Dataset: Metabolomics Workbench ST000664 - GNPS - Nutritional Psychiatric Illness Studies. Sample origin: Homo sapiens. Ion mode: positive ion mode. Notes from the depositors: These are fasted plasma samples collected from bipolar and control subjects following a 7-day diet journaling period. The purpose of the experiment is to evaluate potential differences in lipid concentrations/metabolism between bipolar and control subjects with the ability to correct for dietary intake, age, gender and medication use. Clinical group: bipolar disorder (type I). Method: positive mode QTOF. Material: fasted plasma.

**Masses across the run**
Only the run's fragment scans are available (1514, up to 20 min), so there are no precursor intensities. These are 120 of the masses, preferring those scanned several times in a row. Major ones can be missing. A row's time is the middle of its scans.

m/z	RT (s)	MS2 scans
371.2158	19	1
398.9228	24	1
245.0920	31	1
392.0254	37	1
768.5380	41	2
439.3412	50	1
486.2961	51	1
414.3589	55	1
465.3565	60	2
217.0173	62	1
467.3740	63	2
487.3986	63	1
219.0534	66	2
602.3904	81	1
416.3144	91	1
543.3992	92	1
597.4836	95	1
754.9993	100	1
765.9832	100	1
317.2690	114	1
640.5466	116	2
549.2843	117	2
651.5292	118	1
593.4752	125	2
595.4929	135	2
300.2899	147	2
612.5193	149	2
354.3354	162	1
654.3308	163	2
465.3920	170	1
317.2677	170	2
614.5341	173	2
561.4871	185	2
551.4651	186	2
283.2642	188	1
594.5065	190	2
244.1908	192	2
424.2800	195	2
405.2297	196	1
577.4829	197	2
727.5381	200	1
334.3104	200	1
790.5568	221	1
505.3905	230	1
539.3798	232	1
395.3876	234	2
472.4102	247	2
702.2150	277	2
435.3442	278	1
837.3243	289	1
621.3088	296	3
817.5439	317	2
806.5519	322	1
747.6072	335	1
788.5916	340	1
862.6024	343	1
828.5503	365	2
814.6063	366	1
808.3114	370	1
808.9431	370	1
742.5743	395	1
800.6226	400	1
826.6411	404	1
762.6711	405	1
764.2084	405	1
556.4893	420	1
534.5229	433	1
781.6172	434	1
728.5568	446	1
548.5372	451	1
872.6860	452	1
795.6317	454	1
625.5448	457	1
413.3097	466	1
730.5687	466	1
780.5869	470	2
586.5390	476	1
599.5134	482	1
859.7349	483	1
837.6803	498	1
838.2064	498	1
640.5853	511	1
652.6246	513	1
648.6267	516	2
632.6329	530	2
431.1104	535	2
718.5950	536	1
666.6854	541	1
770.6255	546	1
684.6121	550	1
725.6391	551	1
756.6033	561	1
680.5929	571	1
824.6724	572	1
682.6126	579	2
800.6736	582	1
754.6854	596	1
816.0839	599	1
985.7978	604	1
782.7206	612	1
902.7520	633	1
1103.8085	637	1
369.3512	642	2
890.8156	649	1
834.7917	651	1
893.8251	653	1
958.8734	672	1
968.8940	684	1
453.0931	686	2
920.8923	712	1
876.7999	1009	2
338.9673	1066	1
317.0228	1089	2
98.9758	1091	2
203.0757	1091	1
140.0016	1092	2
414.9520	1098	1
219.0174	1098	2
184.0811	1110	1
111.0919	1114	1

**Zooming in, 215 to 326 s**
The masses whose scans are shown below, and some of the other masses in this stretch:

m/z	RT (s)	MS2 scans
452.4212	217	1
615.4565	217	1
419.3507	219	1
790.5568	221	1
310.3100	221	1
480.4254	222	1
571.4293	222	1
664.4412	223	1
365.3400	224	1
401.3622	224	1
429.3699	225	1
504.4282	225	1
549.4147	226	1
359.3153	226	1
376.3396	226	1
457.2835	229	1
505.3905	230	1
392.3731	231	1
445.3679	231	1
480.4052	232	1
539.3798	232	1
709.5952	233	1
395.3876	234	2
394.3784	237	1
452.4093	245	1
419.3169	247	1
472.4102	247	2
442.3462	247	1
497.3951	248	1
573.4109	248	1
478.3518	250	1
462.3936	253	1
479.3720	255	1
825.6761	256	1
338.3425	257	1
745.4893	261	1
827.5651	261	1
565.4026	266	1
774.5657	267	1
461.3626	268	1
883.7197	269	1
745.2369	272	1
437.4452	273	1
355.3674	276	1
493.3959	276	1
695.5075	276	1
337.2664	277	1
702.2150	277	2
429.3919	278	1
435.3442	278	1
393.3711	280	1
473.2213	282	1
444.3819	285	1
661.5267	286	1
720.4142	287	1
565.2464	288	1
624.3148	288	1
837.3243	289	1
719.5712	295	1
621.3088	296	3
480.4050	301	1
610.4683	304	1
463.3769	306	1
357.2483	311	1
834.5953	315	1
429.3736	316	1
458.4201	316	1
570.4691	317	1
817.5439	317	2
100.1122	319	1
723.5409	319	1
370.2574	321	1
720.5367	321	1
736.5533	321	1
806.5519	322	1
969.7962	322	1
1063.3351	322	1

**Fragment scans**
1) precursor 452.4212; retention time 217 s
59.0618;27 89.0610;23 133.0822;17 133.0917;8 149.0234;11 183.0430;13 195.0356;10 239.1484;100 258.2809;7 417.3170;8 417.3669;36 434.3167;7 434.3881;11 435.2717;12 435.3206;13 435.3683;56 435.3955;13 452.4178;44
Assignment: Losses from the precursor: NH3 to 435.3955.

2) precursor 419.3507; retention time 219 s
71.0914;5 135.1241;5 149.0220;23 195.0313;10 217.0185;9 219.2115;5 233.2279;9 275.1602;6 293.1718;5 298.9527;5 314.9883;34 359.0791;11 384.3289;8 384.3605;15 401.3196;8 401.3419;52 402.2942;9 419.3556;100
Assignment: Ion formula C27H47O3+; adduct and structure open.

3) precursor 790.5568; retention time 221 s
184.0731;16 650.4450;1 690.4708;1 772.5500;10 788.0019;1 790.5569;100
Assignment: Ion formula probably C42H81NO10P+. Confidence 0.90.
Peaks:
m/z 790.5569 C42H81NO10P+ (precursor)
m/z 772.5500 C42H79NO9P+ loss of H2O
m/z 690.4708 C36H69NO9P+ loss of C6H12O
m/z 184.0731 C5H15NO4P+

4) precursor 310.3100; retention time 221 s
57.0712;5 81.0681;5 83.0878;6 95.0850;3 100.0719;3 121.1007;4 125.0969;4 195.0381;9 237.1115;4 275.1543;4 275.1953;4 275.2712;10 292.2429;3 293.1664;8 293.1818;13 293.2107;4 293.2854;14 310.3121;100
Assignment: Ion formula C20H40NO+; adduct and structure open.

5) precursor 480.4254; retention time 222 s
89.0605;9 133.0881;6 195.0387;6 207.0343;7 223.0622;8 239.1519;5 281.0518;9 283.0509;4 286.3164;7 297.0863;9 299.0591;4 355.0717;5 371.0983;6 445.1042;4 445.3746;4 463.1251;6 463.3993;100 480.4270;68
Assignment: [M+NH4]+ of C26H54O6; a weak lead is 2-[2-[2-[2-(2-hexadecoxyethoxy)ethoxy]ethoxy]ethoxy]ethanol, CCCCCCCCCCCCCCCCOCCOCCOCCOCCOCCO or something close to it. Confidence 0.54.
Peaks:
m/z 480.4270 C26H58NO6+ (precursor)
m/z 463.3993 C26H55O6+ loss of NH3

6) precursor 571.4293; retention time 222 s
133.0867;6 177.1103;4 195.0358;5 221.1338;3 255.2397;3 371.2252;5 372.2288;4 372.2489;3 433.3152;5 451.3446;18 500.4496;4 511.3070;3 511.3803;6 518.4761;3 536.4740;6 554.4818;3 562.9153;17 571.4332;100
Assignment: Low-mass fragments fit 133.0867 C6H13O3+.

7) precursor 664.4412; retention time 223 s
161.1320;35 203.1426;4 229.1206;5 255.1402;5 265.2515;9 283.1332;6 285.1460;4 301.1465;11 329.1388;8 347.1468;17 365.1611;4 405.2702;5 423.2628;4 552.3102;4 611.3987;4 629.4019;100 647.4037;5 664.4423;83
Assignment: Ion formula probably C37H62NO9+. Confidence 0.64.
Peaks:
m/z 664.4423 C37H62NO9+ (precursor)
m/z 629.4019 C37H57O8+ loss of H2O + NH3
m/z 365.1611 C19H25O7+
m/z 329.1388 C19H21O5+
m/z 301.1465 C21H19NO+•
m/z 283.1332 C18H19O3+
m/z 265.2515 C18H33O+
m/z 161.1320 C12H17+

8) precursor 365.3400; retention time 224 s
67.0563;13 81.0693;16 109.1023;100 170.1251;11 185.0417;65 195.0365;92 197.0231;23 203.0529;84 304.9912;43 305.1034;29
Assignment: Ion formula probably C24H45O2+. A better scan would help confirm this.

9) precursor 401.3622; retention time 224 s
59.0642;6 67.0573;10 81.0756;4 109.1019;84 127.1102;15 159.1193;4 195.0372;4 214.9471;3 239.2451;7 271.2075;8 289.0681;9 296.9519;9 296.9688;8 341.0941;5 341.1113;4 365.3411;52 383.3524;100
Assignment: Losses from the precursor: H2O to 383.3524. Formula candidates: C24H49O4+, score 0.91. Top candidate: [M+H]+ of C24H48O4. Assuming C24H49O4+: fragments: 383.3524 C24H47O3+, 365.3411 C24H45O2+, 109.1019 C8H13+.

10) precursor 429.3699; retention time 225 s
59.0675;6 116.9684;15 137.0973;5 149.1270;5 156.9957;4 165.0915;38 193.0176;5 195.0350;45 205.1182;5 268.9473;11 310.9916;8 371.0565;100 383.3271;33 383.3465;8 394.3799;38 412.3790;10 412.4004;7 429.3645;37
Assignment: Ion formula C29H49O2+; adduct and structure open. A better scan would help confirm this.

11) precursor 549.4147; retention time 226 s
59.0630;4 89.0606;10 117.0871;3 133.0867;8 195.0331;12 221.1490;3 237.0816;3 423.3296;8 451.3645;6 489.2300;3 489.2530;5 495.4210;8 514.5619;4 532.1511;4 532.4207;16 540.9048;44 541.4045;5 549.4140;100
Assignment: Low-mass fragments fit 133.0867 C6H13O3+, 89.0606 C4H9O2+.

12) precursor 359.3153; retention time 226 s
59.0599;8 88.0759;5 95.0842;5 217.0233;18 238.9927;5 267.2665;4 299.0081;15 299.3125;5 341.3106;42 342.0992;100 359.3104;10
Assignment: Ion formula C21H43O4+; adduct and structure open. A better scan would help confirm this. Some main peaks are unassigned, so the spectrum may be mixed.

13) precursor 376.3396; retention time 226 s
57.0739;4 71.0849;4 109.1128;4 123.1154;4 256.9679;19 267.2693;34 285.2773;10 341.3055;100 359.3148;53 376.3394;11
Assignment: Ion formula probably C21H46NO4+. Another ion of the same compound would help confirm this. Confidence 0.74.
Peaks:
m/z 376.3394 C21H46NO4+ (precursor)
m/z 359.3148 C21H43O4+ loss of NH3
m/z 341.3055 C21H41O3+ loss of H2O + NH3
m/z 267.2693 C18H35O+

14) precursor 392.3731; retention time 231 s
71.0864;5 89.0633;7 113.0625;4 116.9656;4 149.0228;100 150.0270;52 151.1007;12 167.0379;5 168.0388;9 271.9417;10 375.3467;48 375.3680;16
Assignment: Ion formula probably C22H50NO4+. The call may need more than this one scan.

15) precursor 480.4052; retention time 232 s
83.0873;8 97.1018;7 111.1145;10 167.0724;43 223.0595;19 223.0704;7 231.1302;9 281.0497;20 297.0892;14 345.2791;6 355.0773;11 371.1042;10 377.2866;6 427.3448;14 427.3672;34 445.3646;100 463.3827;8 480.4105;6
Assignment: Ion formula probably C29H54NO4+. A better scan would help confirm this.

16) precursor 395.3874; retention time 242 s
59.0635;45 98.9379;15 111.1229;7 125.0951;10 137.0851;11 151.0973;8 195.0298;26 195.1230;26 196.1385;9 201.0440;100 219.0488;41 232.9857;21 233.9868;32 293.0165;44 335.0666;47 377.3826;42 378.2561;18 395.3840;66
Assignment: Ion formula probably C26H51O2+. A better scan would help confirm this.

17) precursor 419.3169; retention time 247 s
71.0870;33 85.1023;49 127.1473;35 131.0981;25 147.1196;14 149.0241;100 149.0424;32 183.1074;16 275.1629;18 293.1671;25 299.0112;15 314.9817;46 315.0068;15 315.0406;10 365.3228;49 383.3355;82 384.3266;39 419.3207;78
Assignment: Ion formula probably C26H43O4+. A better scan would help confirm this.

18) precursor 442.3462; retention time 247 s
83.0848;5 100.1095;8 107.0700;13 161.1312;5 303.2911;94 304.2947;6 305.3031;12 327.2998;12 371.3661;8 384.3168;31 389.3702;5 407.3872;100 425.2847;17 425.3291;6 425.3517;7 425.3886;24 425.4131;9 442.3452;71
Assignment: Low-mass fragments fit 107.0700 C4H11O3+, 83.0848 C6H11+.

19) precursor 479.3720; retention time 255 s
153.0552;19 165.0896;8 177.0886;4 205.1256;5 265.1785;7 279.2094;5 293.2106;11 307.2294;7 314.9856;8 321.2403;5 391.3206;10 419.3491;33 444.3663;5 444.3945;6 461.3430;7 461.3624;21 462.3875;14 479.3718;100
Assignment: Ion formula probably C29H51O5+. A better scan would help confirm this.

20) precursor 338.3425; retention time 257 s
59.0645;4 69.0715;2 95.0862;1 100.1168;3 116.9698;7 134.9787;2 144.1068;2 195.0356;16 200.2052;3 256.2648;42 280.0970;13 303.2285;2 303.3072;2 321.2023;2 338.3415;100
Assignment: [M+H]+ of C22H43NO; a weak lead is N-cyclohexylhexadecanamide, CCCCCCCCCCCCCCCC(=O)NC1CCCCC1 or something close to it. Confidence 0.54.
Peaks:
m/z 338.3415 C22H44NO+ (precursor)
m/z 303.3072 C22H39+ loss of H2O + NH3
m/z 256.2648 C16H34NO+ loss of C6H10

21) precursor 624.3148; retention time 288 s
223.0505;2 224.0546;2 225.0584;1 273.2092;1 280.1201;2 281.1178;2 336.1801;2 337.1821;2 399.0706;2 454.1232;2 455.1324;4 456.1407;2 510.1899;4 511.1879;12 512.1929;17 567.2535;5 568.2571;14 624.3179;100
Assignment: Losses from the precursor: C4H8 to 568.2571. Formula candidates: C35H46NO9+, score 0.11.

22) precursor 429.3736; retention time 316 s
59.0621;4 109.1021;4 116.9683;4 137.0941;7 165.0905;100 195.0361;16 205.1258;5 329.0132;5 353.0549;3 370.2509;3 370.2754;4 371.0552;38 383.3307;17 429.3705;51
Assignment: Ion formula C29H49O2+; adduct and structure open. A better scan would help confirm this. Confidence 0.91.
Peaks:
m/z 429.3705 C29H49O2+ (precursor)
m/z 383.3307 C27H43O+ loss of C2H6O
m/z 165.0905 C10H13O2+

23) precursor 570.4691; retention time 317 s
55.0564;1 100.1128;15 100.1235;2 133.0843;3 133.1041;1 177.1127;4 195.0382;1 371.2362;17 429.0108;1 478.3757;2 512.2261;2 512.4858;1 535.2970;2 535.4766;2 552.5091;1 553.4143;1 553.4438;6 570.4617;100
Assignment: Losses from the precursor: NH3 to 553.4438. Low-mass fragments fit 100.1128 C6H14N+.

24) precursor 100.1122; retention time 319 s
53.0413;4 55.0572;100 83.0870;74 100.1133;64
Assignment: Ion formula C6H14N+; adduct and structure open.

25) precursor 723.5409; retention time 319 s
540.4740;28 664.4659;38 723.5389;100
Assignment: A weak lead: SM 34:2;O2, C39H77N2O6P, [M+Na]+. Confidence 0.55.
Peaks:
m/z 723.5389 C39H77N2NaO6P+ (precursor)
m/z 664.4659 C36H68NNaO6P+ loss of C3H9N
m/z 540.4740 C34H63NNaO2+ loss of C5H14NO4P

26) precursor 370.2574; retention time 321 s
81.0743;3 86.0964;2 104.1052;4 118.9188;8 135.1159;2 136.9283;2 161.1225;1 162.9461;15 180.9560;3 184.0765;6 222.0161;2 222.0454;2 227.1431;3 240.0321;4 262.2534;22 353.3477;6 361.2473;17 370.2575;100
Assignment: Ion formula probably C20H36NO5+. The call may need more than this one scan.

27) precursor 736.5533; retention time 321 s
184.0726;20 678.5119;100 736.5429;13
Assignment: Ion formula probably C44H71N7NaO+. A better scan would help confirm this. Confidence 0.68.
Peaks:
m/z 678.5119 C42H65N5NaO+ loss of C2H6N2

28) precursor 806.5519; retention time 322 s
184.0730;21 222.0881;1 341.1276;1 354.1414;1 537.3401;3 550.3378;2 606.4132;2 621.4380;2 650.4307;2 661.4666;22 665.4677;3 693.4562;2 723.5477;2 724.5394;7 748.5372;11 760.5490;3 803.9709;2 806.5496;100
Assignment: Ion formula probably C42H81NO11P+. Confidence 0.51.
Peaks:
m/z 806.5496 C42H81NO11P+ (precursor)
m/z 760.5490 C41H79NO9P+ loss of CH2O2
m/z 606.4132 C31H61NO8P+
m/z 550.3378 C23H53NO11P+
m/z 222.0881 C8H17NO4P+
m/z 184.0730 C5H15NO4P+

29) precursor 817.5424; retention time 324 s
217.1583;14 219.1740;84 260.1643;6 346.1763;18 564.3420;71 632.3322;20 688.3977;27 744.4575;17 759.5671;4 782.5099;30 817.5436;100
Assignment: C48H73N4O7+; most likely C48H69N3O7 as [M+NH4]+. No structure assigned. Confidence 0.74. Likely class: Benzene and substituted derivatives.
Peaks:
m/z 817.5436 C48H73N4O7+ (precursor)
m/z 782.5099 C48H68N3O6+ loss of H2O + NH3
m/z 744.4575 C44H62N3O7+ loss of C4H11N
m/z 688.3977 C40H54N3O7+ loss of C8H19N
m/z 632.3322 C36H46N3O7+ loss of C12H27N
m/z 564.3420 C33H46N3O5+
m/z 346.1763 C18H24N3O4+
m/z 260.1643 C16H22NO2+
m/z 219.1740 C15H23O+
m/z 217.1583 C15H21O+
Possible structures for C48H69N3O7 [M+NH4]+ (probability):
12% CC(C)(C)c1cc(Cn2c(=O)n(Cc3cc(C(C)(C)C)c(O)c(C(C)(C)C)c3)c(=O)n(C(O)c3cc(C(C)(C)C)c(O)c(C(C)(C)C)c3)c2=O)cc(C(C)(C)C)c1O (in silico)
4% CC(C)(C)c1cc(Cn2c(=O)n(Cc3cc(C(C)(C)C)c(O)c(C(C)(C)C)c3)c(=O)n(Cc3cc(C(C)(C)C)c(O)c(C(C)(C)CO)c3)c2=O)cc(C(C)(C)C)c1O (in silico)
84% other

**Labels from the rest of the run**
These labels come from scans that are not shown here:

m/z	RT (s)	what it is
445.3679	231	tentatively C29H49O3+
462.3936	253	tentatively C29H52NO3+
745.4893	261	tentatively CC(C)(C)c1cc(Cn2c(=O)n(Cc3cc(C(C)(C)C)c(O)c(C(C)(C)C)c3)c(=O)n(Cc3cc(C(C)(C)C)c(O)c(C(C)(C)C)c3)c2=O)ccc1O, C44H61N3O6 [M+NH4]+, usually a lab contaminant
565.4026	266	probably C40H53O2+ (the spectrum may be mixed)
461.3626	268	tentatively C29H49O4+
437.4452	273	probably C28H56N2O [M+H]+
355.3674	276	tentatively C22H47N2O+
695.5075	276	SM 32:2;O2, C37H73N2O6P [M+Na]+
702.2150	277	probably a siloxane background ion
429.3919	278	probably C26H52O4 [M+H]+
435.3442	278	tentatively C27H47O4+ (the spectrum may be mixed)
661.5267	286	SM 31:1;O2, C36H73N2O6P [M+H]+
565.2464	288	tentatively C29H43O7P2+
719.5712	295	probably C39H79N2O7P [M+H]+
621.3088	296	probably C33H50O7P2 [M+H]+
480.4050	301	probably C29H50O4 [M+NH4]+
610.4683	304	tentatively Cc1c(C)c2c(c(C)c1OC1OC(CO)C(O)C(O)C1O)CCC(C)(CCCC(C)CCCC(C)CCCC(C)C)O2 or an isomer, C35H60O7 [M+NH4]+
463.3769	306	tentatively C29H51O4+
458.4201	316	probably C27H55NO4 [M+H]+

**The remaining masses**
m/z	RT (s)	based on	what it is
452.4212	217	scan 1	unlabelled
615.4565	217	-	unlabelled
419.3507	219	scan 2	probably C27H47O3+
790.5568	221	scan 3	tentatively C42H81NO10P+
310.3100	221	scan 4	probably C20H40NO+
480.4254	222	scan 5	tentatively 2-[2-[2-[2-(2-hexadecoxyethoxy)ethoxy]ethoxy]ethoxy]ethanol or an isomer, C26H54O6 [M+NH4]+, usually a lab contaminant
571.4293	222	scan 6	unlabelled
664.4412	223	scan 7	tentatively C37H62NO9+
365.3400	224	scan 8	tentatively C24H45O2+
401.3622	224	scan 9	unlabelled
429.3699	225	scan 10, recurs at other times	probably C29H49O2+ (perhaps background, or a peak's tail)
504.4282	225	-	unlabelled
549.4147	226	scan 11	unlabelled
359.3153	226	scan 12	probably C21H43O4+ (the spectrum may be mixed)
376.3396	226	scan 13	tentatively C21H46NO4+
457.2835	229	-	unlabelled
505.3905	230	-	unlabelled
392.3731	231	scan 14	tentatively C22H50NO4+
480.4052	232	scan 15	tentatively C29H54NO4+
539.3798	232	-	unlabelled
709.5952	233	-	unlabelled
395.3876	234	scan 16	tentatively C26H51O2+
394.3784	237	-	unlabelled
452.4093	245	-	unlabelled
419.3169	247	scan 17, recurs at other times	tentatively C26H43O4+ (perhaps background, or a peak's tail)
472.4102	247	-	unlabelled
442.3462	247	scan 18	unlabelled
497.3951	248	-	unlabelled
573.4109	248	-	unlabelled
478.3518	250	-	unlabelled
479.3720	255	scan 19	tentatively C29H51O5+
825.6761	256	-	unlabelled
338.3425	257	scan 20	tentatively N-cyclohexylhexadecanamide or an isomer, C22H43NO [M+H]+, usually a lab contaminant
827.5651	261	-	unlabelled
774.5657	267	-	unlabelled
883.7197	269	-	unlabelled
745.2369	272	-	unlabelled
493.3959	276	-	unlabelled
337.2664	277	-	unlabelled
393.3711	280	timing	probably [M+H-2H2O]+ of the molecule that gives 429.3919 (C26H52O4)
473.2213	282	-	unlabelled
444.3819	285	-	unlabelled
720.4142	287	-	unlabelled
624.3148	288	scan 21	unlabelled
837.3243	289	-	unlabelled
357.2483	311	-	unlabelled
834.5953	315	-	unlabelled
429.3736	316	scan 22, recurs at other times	probably C29H49O2+ (perhaps background, or a peak's tail)
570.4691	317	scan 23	unlabelled
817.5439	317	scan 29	probably C48H69N3O7 [M+NH4]+
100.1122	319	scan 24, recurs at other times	probably C6H14N+ (perhaps background, or a peak's tail)
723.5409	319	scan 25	tentatively SM 34:2;O2, C39H77N2O6P [M+Na]+
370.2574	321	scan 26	tentatively C20H36NO5+
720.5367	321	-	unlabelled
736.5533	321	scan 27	tentatively C44H71N7NaO+
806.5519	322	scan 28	tentatively C42H81NO11P+
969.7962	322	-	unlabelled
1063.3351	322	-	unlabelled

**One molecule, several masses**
- At 278 s, 2 masses probably come from one molecule, C26H52O4: 429.3919 [M+H]+ and 393.3711 [M+H-2H2O]+.